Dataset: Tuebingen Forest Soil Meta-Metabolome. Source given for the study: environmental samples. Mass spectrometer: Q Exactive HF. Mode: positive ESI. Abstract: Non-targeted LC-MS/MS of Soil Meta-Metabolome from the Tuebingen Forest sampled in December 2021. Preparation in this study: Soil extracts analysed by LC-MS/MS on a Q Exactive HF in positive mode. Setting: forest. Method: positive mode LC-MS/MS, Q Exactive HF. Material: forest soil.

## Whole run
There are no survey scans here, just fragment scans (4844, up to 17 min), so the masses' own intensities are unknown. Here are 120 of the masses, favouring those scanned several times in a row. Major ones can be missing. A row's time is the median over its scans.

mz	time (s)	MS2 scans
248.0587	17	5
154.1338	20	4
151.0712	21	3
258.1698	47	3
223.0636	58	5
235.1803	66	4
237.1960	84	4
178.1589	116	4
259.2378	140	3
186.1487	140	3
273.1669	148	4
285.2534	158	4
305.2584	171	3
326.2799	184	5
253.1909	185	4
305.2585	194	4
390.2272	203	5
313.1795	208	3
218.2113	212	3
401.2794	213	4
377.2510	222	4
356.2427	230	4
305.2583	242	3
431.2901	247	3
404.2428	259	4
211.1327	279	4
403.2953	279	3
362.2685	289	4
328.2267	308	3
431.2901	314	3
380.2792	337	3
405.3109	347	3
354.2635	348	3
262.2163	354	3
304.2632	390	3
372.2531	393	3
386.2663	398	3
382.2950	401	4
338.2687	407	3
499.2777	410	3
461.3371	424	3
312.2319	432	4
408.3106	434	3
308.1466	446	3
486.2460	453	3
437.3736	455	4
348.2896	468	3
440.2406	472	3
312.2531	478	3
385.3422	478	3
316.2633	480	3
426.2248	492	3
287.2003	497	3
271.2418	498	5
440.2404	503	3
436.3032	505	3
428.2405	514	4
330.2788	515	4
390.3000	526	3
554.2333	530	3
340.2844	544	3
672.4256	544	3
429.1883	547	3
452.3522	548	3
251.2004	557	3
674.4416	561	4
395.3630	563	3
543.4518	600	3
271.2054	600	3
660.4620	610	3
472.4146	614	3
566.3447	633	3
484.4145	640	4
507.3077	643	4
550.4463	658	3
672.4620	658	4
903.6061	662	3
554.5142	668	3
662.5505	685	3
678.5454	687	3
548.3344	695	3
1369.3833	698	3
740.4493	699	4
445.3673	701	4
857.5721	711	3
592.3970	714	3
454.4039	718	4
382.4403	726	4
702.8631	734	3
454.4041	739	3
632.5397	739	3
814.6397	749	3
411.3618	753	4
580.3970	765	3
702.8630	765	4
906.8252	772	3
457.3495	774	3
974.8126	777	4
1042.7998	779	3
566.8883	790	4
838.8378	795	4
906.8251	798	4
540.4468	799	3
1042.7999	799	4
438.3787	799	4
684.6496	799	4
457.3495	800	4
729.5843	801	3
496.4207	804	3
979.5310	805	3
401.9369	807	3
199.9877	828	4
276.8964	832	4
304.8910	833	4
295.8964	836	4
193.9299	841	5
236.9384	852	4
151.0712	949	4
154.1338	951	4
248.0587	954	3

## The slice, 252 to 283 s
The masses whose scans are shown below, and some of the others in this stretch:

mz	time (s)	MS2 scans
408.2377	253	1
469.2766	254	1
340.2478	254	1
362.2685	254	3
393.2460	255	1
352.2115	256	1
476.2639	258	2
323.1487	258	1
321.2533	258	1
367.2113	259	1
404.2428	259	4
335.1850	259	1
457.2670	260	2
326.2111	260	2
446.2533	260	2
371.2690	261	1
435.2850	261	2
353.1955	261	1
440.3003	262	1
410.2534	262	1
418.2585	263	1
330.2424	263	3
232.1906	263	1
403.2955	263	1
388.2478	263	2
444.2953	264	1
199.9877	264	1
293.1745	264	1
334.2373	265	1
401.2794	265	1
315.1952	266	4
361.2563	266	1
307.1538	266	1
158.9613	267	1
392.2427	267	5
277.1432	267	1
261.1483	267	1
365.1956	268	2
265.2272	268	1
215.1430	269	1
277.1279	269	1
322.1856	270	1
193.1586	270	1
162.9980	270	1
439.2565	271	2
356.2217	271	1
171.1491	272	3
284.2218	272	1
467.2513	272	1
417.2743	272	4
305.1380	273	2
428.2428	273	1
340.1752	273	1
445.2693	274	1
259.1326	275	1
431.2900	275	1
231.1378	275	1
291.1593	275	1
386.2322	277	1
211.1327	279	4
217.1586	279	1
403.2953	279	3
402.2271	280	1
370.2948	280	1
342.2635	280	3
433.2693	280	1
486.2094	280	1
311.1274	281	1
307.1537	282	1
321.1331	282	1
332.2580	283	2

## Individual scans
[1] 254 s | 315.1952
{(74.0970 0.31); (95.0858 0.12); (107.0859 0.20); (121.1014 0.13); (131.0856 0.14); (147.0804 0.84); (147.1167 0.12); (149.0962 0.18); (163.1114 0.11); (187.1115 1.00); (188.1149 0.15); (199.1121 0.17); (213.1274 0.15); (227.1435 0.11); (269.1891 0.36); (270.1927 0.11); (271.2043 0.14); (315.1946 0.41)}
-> [M+H]+ of C20H26O3; a weak lead is CC(C)c1ccc2c(c1)C(=O)CC1C(C)(C(=O)O)CCCC21C or something close to it. Estimated probability 0.56.
Fragment ions:
  315.1946 precursor
  269.1891 C19H25O+ (CH2O2 lost)
  227.1435 C16H19O+ (C4H8O2 lost)
  213.1274 C15H17O+ (C5H10O2 lost)
  199.1121 C14H15O+ (C6H12O2 lost)
  187.1115 C13H15O+ (C7H12O2 lost)
  163.1114 C11H15O+ (C9H12O2 lost)
  149.0962 C10H13O+ (C10H14O2 lost)
  147.0804 C10H11O+ (C10H16O2 lost)
  107.0859 C8H11+
  95.0858 C7H11+
Chance of each structure for C20H26O3 [M+H]+:
  CC(C)c1ccc2c(c1)C(=O)CC1C(C)(C(=O)O)CCCC21C 0.11
  CC(C)c1ccc2c(c1)C(=O)CC1C(C)(OC=O)CCCC21C 0.08
  12-Oxograndiflorenic acid, C=C1CC23CCC4C(C)(C(=O)O)CCCC4(C)C2=CC(=O)C1C3 0.06
  CC(C)c1ccc2c(c1)CC(=O)C1C(C)(C(=O)O)CCCC21C 0.05
  CC(C)c1ccc2c(c1)C(=O)CC1(C)C(C(=O)O)CCCC21C 0.04
  something else 0.66

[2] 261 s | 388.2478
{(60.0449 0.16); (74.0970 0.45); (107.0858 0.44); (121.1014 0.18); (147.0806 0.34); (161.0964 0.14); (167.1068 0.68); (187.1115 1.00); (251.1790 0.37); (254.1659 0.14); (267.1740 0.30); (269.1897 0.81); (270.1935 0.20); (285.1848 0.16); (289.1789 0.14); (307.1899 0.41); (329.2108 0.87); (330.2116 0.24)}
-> Best ion formula, uncertain: C23H34NO4+. Estimated probability 0.82.
Fragment ions:
  329.2108 C21H29O3+ (C2H5NO lost)
  307.1899 C18H27O4+ (C5H7N lost)
  285.1848 C19H25O2+ (C4H9NO2 lost)
  269.1897 C19H25O+ (C4H9NO3 lost)
  267.1740 C19H23O+ (C4H11NO3 lost)
  254.1659 C18H22O+•
  251.1790 C19H23+ (C4H11NO4 lost)
  187.1115 C13H15O+
  167.1068 C10H15O2+
  161.0964 C11H13O+
  147.0806 C10H11O+
  107.0858 C8H11+
  74.0970 C4H12N+
  60.0449 C2H6NO+

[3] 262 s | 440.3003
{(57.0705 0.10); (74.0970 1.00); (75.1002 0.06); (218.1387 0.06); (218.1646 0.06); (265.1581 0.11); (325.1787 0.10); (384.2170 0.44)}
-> Best ion formula, uncertain: C24H42NO6+. Estimated probability 0.53.
Fragment ions:
  218.1387 C10H20NO4+
  74.0970 C4H12N+
  57.0705 C4H9+

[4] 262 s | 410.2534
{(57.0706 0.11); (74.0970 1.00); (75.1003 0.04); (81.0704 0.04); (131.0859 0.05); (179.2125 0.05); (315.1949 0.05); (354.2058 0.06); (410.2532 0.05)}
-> Best ion formula, uncertain: C22H36NO6+. Estimated probability 0.68.
Fragment ions:
  410.2532 precursor
  315.1949 C20H27O3+
  81.0704 C6H9+
  74.0970 C4H12N+
  57.0706 C4H9+
Chance of each structure for C22H35NO6 [M+H]+:
  CCCCNC(=O)C1OC2OC3(CCCCC3)OC2C2OC3(CCCCC3)OC12 0.12
  something else 0.88

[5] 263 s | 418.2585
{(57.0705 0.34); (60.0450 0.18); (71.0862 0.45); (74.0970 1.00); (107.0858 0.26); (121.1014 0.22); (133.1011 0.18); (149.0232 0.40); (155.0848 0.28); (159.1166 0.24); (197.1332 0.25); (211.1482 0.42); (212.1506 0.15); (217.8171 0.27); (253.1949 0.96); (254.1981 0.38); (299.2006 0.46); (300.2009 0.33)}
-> Best ion formula, uncertain: C24H36NO5+. Estimated probability 0.77.
Fragment ions:
  299.2006 C20H27O2+ (C4H9NO3 lost)
  253.1949 C19H25+ (C5H11NO5 lost)
  211.1482 C16H19+
  197.1332 C15H17+
  155.0848 C12H11+
  149.0232 C8H5O3+
  107.0858 C8H11+
  74.0970 C4H12N+
  71.0862 C5H11+
  60.0450 C2H6NO+
  57.0705 C4H9+

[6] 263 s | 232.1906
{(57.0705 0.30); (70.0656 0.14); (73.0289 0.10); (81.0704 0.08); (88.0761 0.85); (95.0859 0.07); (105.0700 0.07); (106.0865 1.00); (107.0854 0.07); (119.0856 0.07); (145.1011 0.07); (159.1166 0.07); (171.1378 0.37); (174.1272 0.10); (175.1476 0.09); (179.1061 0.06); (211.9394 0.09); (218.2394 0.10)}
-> C12H26NO3+; most likely C12H25NO3 as [M+H]+. No structure assigned. A better scan would help confirm this. Estimated probability 0.78.
Fragment ions:
  171.1378 C10H19O2+ (C2H7NO lost)
  119.0856 C9H11+
  107.0854 C8H11+
  106.0865 C4H12NO2+ (C8H14O lost)
  105.0700 C8H9+
  95.0859 C7H11+
  88.0761 C4H10NO+ (C8H16O2 lost)
  81.0704 C6H9+
  73.0289 C3H5O2+ (C9H21NO lost)
  70.0656 C4H8N+ (C8H18O3 lost)
  57.0705 C4H9+ (C8H17NO3 lost)
Chance of each structure for C12H25NO3 [M+H]+:
  N,N-bis(2-hydroxyethyl)octanamide, CCCCCCCC(=O)N(CCO)CCO 0.31
  something else 0.69

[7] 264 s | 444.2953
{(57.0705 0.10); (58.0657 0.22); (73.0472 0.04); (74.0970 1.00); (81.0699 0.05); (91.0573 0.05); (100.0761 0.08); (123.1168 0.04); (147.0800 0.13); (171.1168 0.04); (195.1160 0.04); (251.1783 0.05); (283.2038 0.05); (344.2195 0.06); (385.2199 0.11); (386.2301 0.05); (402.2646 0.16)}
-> Best ion formula, uncertain: C23H42NO7+. This spectrum alone may not be enough to confirm it. Estimated probability 0.73.
Fragment ions:
  195.1160 C15H15+
  171.1168 C13H15+
  147.0800 C10H11O+
  81.0699 C6H9+
  57.0705 C4H9+

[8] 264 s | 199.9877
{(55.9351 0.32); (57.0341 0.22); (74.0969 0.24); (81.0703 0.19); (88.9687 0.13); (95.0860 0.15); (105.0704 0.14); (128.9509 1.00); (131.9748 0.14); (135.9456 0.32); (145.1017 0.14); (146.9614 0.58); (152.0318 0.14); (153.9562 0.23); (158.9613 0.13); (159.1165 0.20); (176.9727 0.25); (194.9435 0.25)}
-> Likely inorganic or metal-containing ion. Estimated probability 0.80.

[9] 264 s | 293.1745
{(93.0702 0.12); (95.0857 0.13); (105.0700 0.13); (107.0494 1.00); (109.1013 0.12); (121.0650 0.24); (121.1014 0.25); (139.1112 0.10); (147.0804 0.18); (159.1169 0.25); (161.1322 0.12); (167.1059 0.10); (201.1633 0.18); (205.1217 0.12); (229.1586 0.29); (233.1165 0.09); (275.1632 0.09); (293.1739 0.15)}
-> C17H25O4+; most likely C17H24O4 as [M+H]+. No structure assigned. Estimated probability 0.94.
Fragment ions:
  293.1739 precursor
  233.1165 C14H17O3+ (C3H8O lost)
  229.1586 C16H21O+ (CH2O2 + H2O lost)
  205.1217 C13H17O2+ (C4H8O2 lost)
  201.1633 C15H21+ (C2H4O4 lost)
  167.1059 C10H15O2+ (C7H10O2 lost)
  161.1322 C12H17+ (C5H8O4 lost)
  147.0804 C10H11O+ (C7H14O3 lost)
  139.1112 C9H15O+ (C8H10O3 lost)
  121.0650 C8H9O+ (C9H16O3 lost)
  109.1013 C8H13+ (C9H12O4 lost)
  107.0494 C7H7O+ (C10H18O3 lost)
  105.0700 C8H9+ (C9H16O4 lost)
  95.0857 C7H11+ (C10H14O4 lost)
  93.0702 C7H9+
Chance of each structure for C17H24O4 [M+H]+:
  CC1(C(=O)O)CCCC2(C)C1CCC1=CC(=O)CCC12O 0.33
  Aquilarabietic acid K, CC1(C(=O)O)CCCC2(C)C3CCC(=O)CC3C(=O)CC12 0.03
  something else 0.64

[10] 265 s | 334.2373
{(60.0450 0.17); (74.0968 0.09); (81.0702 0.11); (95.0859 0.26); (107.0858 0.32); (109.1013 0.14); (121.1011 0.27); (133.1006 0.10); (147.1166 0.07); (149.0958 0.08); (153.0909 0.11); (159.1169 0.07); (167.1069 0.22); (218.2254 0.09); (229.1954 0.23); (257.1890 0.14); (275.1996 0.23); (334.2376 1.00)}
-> The ion is C20H32NO3+. Estimated probability 1.00.
Fragment ions:
  334.2376 precursor
  229.1954 C17H25+ (C3H7NO3 lost)
  167.1069 C10H15O2+ (C10H17NO lost)
  153.0909 C9H13O2+ (C11H19NO lost)
  149.0958 C10H13O+ (C10H19NO2 lost)
  109.1013 C8H13+
  107.0858 C8H11+
  95.0859 C7H11+
  81.0702 C6H9+
  74.0968 C4H12N+
  60.0450 C2H6NO+

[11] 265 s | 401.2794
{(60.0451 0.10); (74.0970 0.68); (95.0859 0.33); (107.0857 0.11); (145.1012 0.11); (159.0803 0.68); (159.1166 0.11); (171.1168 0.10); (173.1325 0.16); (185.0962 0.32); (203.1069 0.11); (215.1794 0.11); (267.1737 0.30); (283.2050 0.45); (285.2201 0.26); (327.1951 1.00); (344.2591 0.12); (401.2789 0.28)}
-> The ion is C24H37N2O3+. This ion alone may not settle the call. Estimated probability 0.95.
Fragment ions:
  401.2789 precursor
  344.2591 C22H34NO2+ (C2H3NO lost)
  327.1951 C21H27O3+ (C3H10N2 lost)
  283.2050 C20H27O+ (C4H10N2O2 lost)
  267.1737 C19H23O+ (C5H14N2O2 lost)
  215.1794 C16H23+ (C8H14N2O3 lost)
  203.1069 C13H15O2+ (C11H22N2O lost)
  185.0962 C13H13O+
  171.1168 C13H15+
  159.0803 C11H11O+
  107.0857 C8H11+
  95.0859 C7H11+
  74.0970 C4H12N+
  60.0451 C2H6NO+

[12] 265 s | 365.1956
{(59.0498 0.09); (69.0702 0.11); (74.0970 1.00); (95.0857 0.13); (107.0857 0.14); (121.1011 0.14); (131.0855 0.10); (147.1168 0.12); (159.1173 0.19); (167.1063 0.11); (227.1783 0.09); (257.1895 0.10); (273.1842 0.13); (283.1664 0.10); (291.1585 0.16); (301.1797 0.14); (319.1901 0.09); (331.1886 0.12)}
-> C20H29O6+; most likely C20H28O6 as [M+H]+. No structure assigned. Estimated probability 0.74.
Fragment ions:
  319.1901 C19H27O4+ (CH2O2 lost)
  301.1797 C19H25O3+ (CH2O2 + H2O lost)
  291.1585 C17H23O4+ (C3H6O2 lost)
  273.1842 C18H25O2+ (C2H4O4 lost)
  257.1895 C18H25O+ (C2H4O5 lost)
  167.1063 C10H15O2+ (C10H14O4 lost)
  107.0857 C8H11+
  95.0857 C7H11+
  69.0702 C5H9+
  59.0498 C3H7O+

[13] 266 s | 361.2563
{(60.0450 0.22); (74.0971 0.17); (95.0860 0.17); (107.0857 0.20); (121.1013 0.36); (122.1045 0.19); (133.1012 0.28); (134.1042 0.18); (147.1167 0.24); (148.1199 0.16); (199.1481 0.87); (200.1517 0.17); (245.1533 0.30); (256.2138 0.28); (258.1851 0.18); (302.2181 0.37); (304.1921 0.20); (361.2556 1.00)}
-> C22H34NO3+; most likely C22H33NO3 as [M+H]+. No structure assigned. What was isolated is the M+1 isotope of that ion. Estimated probability 0.91.

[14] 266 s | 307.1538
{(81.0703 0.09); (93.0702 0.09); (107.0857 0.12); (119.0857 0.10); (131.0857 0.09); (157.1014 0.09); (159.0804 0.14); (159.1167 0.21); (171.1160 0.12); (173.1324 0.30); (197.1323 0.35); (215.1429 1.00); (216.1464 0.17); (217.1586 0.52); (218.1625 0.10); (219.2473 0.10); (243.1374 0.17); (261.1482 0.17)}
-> C17H23O5+; most likely C17H22O5 as [M+H]+. No structure assigned. Estimated probability 0.95.
Fragment ions:
  261.1482 C16H21O3+ (CH2O2 lost)
  243.1374 C16H19O2+ (CH2O2 + H2O lost)
  217.1586 C15H21O+ (C2H2O4 lost)
  215.1429 C15H19O+ (C2H4O4 lost)
  197.1323 C15H17+ (C2H6O5 lost)
  171.1160 C13H15+ (C4H8O5 lost)
  159.0804 C11H11O+ (C6H12O4 lost)
  157.1014 C12H13+ (C5H10O5 lost)
  119.0857 C9H11+ (C8H12O5 lost)
  107.0857 C8H11+
  93.0702 C7H9+
  81.0703 C6H9+
Chance of each structure for C17H22O5 [M+H]+:
  Tenulin, CC1CC2OC(=O)C3(C)C2C(OC3(C)O)C2(C)C(=O)C=CC12 0.24
  CC1CCC23C4C(=O)OC2(C1)OC1OC(=O)C4C1(C)C3(C)C 0.08
  CC12C(=O)OC3CC4C(=O)CCCC4C4(CCC1(O)OC4)C32 0.05
  something else 0.63

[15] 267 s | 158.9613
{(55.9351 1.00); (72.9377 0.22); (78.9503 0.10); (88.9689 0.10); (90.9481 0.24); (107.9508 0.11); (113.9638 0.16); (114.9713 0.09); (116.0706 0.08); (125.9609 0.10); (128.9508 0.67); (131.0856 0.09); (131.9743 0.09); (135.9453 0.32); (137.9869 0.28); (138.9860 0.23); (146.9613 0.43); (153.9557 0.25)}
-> Likely salt cluster ion. Estimated probability 0.80.

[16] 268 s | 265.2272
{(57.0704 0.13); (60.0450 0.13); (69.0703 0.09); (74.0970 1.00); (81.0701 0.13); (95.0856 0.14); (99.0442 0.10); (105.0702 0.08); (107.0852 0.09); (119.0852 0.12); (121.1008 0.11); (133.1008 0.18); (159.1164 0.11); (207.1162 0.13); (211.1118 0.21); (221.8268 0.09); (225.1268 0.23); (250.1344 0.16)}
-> By mass alone: 119.0852 C9H11+, 107.0852 C8H11+, 105.0702 C8H9+, 95.0856 C7H11+, 81.0701 C6H9+, 69.0703 C5H9+, 57.0704 C4H9+.

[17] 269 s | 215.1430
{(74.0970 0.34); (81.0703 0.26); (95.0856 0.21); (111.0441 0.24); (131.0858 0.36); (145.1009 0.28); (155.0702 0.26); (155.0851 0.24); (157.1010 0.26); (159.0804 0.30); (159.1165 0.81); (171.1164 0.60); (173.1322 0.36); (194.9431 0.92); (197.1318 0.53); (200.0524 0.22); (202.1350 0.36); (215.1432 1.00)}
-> The ion is C15H19O+. Estimated probability 1.00.
Fragment ions:
  215.1432 precursor
  202.1350 C14H18O+•
  197.1318 C15H17+ (H2O lost)
  171.1164 C13H15+ (C2H4O lost)
  159.0804 C11H11O+ (C4H8 lost)
  157.1010 C12H13+ (C3H6O lost)
  155.0851 C12H11+ (C3H8O lost)
  95.0856 C7H11+ (C8H8O lost)
  81.0703 C6H9+ (C9H10O lost)

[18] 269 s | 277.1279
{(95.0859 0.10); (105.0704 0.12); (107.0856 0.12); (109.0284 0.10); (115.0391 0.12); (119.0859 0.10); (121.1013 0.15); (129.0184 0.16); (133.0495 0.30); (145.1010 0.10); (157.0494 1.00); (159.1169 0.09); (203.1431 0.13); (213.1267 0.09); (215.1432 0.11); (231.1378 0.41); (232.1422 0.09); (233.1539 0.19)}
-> Tentatively Triethyl citrate, CCOC(=O)CC(O)(CC(=O)OCC)C(=O)OCC (C12H20O7, [M+H]+). Estimated probability 0.62.
Fragment ions:
  157.0494 C7H9O4+ (C5H12O3 lost)
  133.0495 C5H9O4+ (C7H12O3 lost)
  129.0184 C5H5O4+ (C7H16O3 lost)
  119.0859 C9H11+
  115.0391 C5H7O3+ (C7H14O4 lost)
  109.0284 C6H5O2+
  107.0856 C8H11+ (C4H10O7 lost)
  105.0704 C8H9+
  95.0859 C7H11+ (C5H10O7 lost)
Chance of each structure for C12H20O7 [M+H]+:
  Triethyl citrate, CCOC(=O)CC(O)(CC(=O)OCC)C(=O)OCC 0.62
  something else 0.38

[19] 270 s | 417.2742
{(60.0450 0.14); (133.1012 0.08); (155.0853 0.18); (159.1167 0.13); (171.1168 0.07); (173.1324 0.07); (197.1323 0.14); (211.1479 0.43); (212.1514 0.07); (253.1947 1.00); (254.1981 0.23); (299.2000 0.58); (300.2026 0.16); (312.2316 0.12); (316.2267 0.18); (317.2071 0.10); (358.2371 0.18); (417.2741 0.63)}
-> Best ion formula, uncertain: C24H37N2O4+. This ion alone may not settle the call. Estimated probability 0.90.
Fragment ions:
  417.2741 precursor
  358.2371 C22H32NO3+ (C2H5NO lost)
  316.2267 C20H30NO2+ (C4H7NO2 lost)
  312.2316 C21H30NO+ (C3H7NO3 lost)
  299.2000 C20H27O2+ (C4H10N2O2 lost)
  253.1947 C19H25+ (C5H12N2O4 lost)
  211.1479 C16H19+
  197.1323 C15H17+
  171.1168 C13H15+
  155.0853 C12H11+
  60.0450 C2H6NO+

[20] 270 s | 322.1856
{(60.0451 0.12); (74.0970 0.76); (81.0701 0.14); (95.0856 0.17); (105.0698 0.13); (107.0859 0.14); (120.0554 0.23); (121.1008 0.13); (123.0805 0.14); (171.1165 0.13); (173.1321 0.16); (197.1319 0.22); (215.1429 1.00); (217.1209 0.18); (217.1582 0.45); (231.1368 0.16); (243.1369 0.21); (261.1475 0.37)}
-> Best ion formula, uncertain: C14H28NO7+. This spectrum alone may not be enough to confirm it. Some main peaks are unassigned, so the spectrum may be mixed.

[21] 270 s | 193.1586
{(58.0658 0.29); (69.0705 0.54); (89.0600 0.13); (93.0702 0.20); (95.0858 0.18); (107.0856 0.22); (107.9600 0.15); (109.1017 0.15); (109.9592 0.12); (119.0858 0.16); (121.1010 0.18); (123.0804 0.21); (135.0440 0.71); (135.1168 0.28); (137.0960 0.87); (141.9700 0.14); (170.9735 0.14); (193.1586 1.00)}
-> C13H21O+; most likely C13H20O as [M+H]+. No structure assigned. Estimated probability 0.78.
Fragment ions:
  193.1586 precursor
  137.0960 C9H13O+ (C4H8 lost)
  123.0804 C8H11O+ (C5H10 lost)
  119.0858 C9H11+ (C4H10O lost)
  109.1017 C8H13+ (C5H8O lost)
  107.0856 C8H11+ (C5H10O lost)
  95.0858 C7H11+ (C6H10O lost)
  93.0702 C7H9+ (C6H12O lost)
  69.0705 C5H9+ (C8H12O lost)

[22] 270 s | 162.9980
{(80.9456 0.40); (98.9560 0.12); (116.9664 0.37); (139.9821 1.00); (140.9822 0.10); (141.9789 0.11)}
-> Likely inorganic or metal-containing ion. Estimated probability 0.80.

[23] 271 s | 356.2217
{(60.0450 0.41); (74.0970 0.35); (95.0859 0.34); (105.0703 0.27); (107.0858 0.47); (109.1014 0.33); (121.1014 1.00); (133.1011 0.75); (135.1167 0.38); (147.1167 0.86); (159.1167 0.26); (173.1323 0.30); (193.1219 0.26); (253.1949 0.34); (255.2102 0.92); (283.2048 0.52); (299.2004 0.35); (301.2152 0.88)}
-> Best ion formula, uncertain: C22H30NO3+. Estimated probability 0.80.
Fragment ions:
  299.2004 C20H27O2+ (C2H3NO lost)
  283.2048 C20H27O+ (C2H3NO2 lost)
  255.2102 C19H27+ (C3H3NO3 lost)
  253.1949 C19H25+ (C3H5NO3 lost)
  193.1219 C12H17O2+ (C10H13NO lost)
  109.1014 C8H13+
  107.0858 C8H11+
  105.0703 C8H9+
  95.0859 C7H11+
  74.0970 C4H12N+
  60.0450 C2H6NO+

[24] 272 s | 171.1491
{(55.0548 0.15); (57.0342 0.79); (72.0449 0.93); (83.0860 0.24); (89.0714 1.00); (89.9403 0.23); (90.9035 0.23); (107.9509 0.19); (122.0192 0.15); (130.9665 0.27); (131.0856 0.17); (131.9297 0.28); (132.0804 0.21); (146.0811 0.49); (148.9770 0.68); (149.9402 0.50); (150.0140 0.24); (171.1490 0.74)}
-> C9H19N2O+; most likely C9H18N2O as [M+H]+. No structure assigned.

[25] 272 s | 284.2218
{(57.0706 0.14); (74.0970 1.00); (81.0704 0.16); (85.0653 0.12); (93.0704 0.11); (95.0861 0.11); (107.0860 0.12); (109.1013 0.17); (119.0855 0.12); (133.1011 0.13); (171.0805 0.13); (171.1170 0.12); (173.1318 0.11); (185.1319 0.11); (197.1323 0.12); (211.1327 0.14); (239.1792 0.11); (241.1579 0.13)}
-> Best ion formula, uncertain: C16H30NO3+. Estimated probability 0.89.
Fragment ions:
  211.1327 C12H19O3+ (C4H11N lost)
  185.1319 C14H17+
  171.1170 C13H15+
  119.0855 C9H11+
  109.1013 C8H13+ (C8H17NO3 lost)
  107.0860 C8H11+ (C8H19NO3 lost)
  95.0861 C7H11+ (C9H19NO3 lost)
  93.0704 C7H9+ (C9H21NO3 lost)
  85.0653 C5H9O+ (C11H21NO2 lost)
  81.0704 C6H9+
  57.0706 C4H9+

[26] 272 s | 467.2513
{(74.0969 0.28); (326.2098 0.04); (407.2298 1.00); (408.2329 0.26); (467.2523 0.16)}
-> Neutral losses: C2H4O2 to 407.2298. Ranked ion formulas (unconfirmed): C25H36N2NaO5+ 0.08.

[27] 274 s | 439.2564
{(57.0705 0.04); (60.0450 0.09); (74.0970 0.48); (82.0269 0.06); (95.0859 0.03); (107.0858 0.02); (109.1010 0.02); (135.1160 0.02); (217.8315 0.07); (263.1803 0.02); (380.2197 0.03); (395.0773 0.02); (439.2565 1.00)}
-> Best ion formula, uncertain: C24H36N2NaO4+. This ion alone may not settle the call. Estimated probability 0.87.
Fragment ions:
  439.2565 precursor
  380.2197 C22H31NNaO3+ (C2H5NO lost)
  263.1803 C20H23+
  109.1010 C8H13+
  107.0858 C8H11+
  95.0859 C7H11+
  82.0269 C2H5NNaO+
  74.0970 C4H12N+
  60.0450 C2H6NO+
  57.0705 C4H9+

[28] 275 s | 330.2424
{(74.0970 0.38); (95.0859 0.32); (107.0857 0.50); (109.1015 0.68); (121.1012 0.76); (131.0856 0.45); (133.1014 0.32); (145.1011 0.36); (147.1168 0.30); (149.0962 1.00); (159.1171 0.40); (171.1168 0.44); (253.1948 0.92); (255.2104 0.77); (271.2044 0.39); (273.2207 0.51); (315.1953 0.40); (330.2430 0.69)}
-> The ion is C21H32NO2+. Estimated probability 0.96.
Fragment ions:
  330.2430 precursor
  273.2207 C19H29O+ (C2H3NO lost)
  255.2104 C19H27+ (C2H5NO2 lost)
  253.1948 C19H25+ (C2H7NO2 lost)
  171.1168 C13H15+ (C8H17NO2 lost)
  149.0962 C10H13O+ (C11H19NO lost)
  109.1015 C8H13+
  107.0857 C8H11+
  95.0859 C7H11+
  74.0970 C4H12N+

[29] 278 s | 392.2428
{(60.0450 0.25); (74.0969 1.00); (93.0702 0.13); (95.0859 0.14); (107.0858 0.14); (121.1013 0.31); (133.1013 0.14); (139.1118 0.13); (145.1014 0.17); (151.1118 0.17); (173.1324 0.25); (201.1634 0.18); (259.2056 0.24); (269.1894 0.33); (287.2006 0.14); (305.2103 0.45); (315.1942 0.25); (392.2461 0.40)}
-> The ion is C22H34NO5+. Estimated probability 0.98.
Fragment ions:
  392.2461 precursor
  305.2103 C19H29O3+ (C3H5NO2 lost)
  287.2006 C19H27O2+ (C3H7NO3 lost)
  269.1894 C19H25O+ (C3H9NO4 lost)
  259.2056 C18H27O+ (C4H7NO4 lost)
  201.1634 C15H21+ (C7H13NO5 lost)
  151.1118 C10H15O+
  139.1118 C9H15O+
  107.0858 C8H11+
  95.0859 C7H11+
  93.0702 C7H9+
  74.0969 C4H12N+
  60.0450 C2H6NO+

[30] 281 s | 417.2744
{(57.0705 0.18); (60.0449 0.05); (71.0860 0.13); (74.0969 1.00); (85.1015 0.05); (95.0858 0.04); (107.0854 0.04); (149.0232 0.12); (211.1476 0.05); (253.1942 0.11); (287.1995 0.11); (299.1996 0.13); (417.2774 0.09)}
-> The ion is C24H37N2O4+. This ion alone may not settle the call. Estimated probability 0.96.
Fragment ions:
  417.2774 precursor
  253.1942 C19H25+ (C5H12N2O4 lost)
  211.1476 C16H19+
  149.0232 C8H5O3+
  107.0854 C8H11+
  95.0858 C7H11+
  85.1015 C6H13+
  74.0969 C4H12N+
  71.0860 C5H11+
  60.0449 C2H6NO+
  57.0705 C4H9+

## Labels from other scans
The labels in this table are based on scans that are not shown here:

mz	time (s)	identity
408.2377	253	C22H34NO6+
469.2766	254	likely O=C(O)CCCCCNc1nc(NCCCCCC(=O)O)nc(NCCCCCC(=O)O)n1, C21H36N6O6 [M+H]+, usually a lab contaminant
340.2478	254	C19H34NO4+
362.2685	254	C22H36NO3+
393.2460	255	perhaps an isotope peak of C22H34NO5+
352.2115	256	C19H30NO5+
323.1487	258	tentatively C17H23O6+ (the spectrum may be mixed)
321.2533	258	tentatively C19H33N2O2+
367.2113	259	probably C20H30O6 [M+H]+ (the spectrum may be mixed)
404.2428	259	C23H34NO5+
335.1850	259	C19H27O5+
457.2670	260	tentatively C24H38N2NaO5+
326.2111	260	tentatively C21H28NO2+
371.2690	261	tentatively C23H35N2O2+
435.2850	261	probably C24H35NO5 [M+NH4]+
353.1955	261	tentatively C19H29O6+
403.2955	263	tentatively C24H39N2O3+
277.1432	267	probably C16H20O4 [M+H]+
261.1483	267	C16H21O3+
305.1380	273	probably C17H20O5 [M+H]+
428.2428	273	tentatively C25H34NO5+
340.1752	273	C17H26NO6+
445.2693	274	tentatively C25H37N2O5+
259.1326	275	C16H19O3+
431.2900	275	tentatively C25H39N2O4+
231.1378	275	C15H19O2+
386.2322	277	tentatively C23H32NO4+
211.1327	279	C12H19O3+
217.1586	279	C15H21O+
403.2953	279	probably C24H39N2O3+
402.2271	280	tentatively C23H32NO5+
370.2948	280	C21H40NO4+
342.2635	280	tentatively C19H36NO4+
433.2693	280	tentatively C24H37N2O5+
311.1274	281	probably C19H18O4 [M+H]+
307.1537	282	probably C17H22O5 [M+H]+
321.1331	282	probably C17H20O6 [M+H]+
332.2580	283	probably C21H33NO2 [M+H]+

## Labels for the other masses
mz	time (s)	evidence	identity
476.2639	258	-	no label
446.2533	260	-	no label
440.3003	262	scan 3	tentatively C24H42NO6+
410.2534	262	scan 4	tentatively C22H36NO6+
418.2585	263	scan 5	tentatively C24H36NO5+
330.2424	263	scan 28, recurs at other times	C21H32NO2+ (perhaps background, or a peak's tail)
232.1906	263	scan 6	probably C12H25NO3 [M+H]+
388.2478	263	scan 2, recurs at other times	tentatively C23H34NO4+ (perhaps background, or a peak's tail)
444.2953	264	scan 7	tentatively C23H42NO7+
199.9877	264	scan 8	probably an inorganic or metal-containing ion
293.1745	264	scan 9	probably C17H24O4 [M+H]+
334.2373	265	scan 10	C20H32NO3+
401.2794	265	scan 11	probably C24H37N2O3+
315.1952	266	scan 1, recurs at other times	tentatively CC(C)c1ccc2c(c1)C(=O)CC1C(C)(C(=O)O)CCCC21C or an isomer, C20H26O3 [M+H]+ (perhaps background, or a peak's tail)
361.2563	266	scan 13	perhaps an isotope peak of C22H34NO3+
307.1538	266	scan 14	probably C17H22O5 [M+H]+
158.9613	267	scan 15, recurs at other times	probably a salt cluster ion (perhaps background, or a peak's tail)
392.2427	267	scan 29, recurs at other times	C22H34NO5+ (perhaps background, or a peak's tail)
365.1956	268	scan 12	probably C20H28O6 [M+H]+
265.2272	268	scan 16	no label
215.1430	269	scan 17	C15H19O+
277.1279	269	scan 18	tentatively Triethyl citrate, C12H20O7 [M+H]+, usually a lab contaminant
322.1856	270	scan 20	tentatively C14H28NO7+ (the spectrum may be mixed)
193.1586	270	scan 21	probably C13H20O [M+H]+
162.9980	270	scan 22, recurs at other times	probably an inorganic or metal-containing ion (perhaps background, or a peak's tail)
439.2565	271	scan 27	tentatively C24H36N2NaO4+
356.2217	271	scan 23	tentatively C22H30NO3+
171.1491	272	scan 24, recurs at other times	probably C9H18N2O [M+H]+ (perhaps background, or a peak's tail)
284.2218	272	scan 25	tentatively C16H30NO3+
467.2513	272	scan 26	no label
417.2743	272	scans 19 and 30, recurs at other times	tentatively C24H37N2O4+ (perhaps background, or a peak's tail)
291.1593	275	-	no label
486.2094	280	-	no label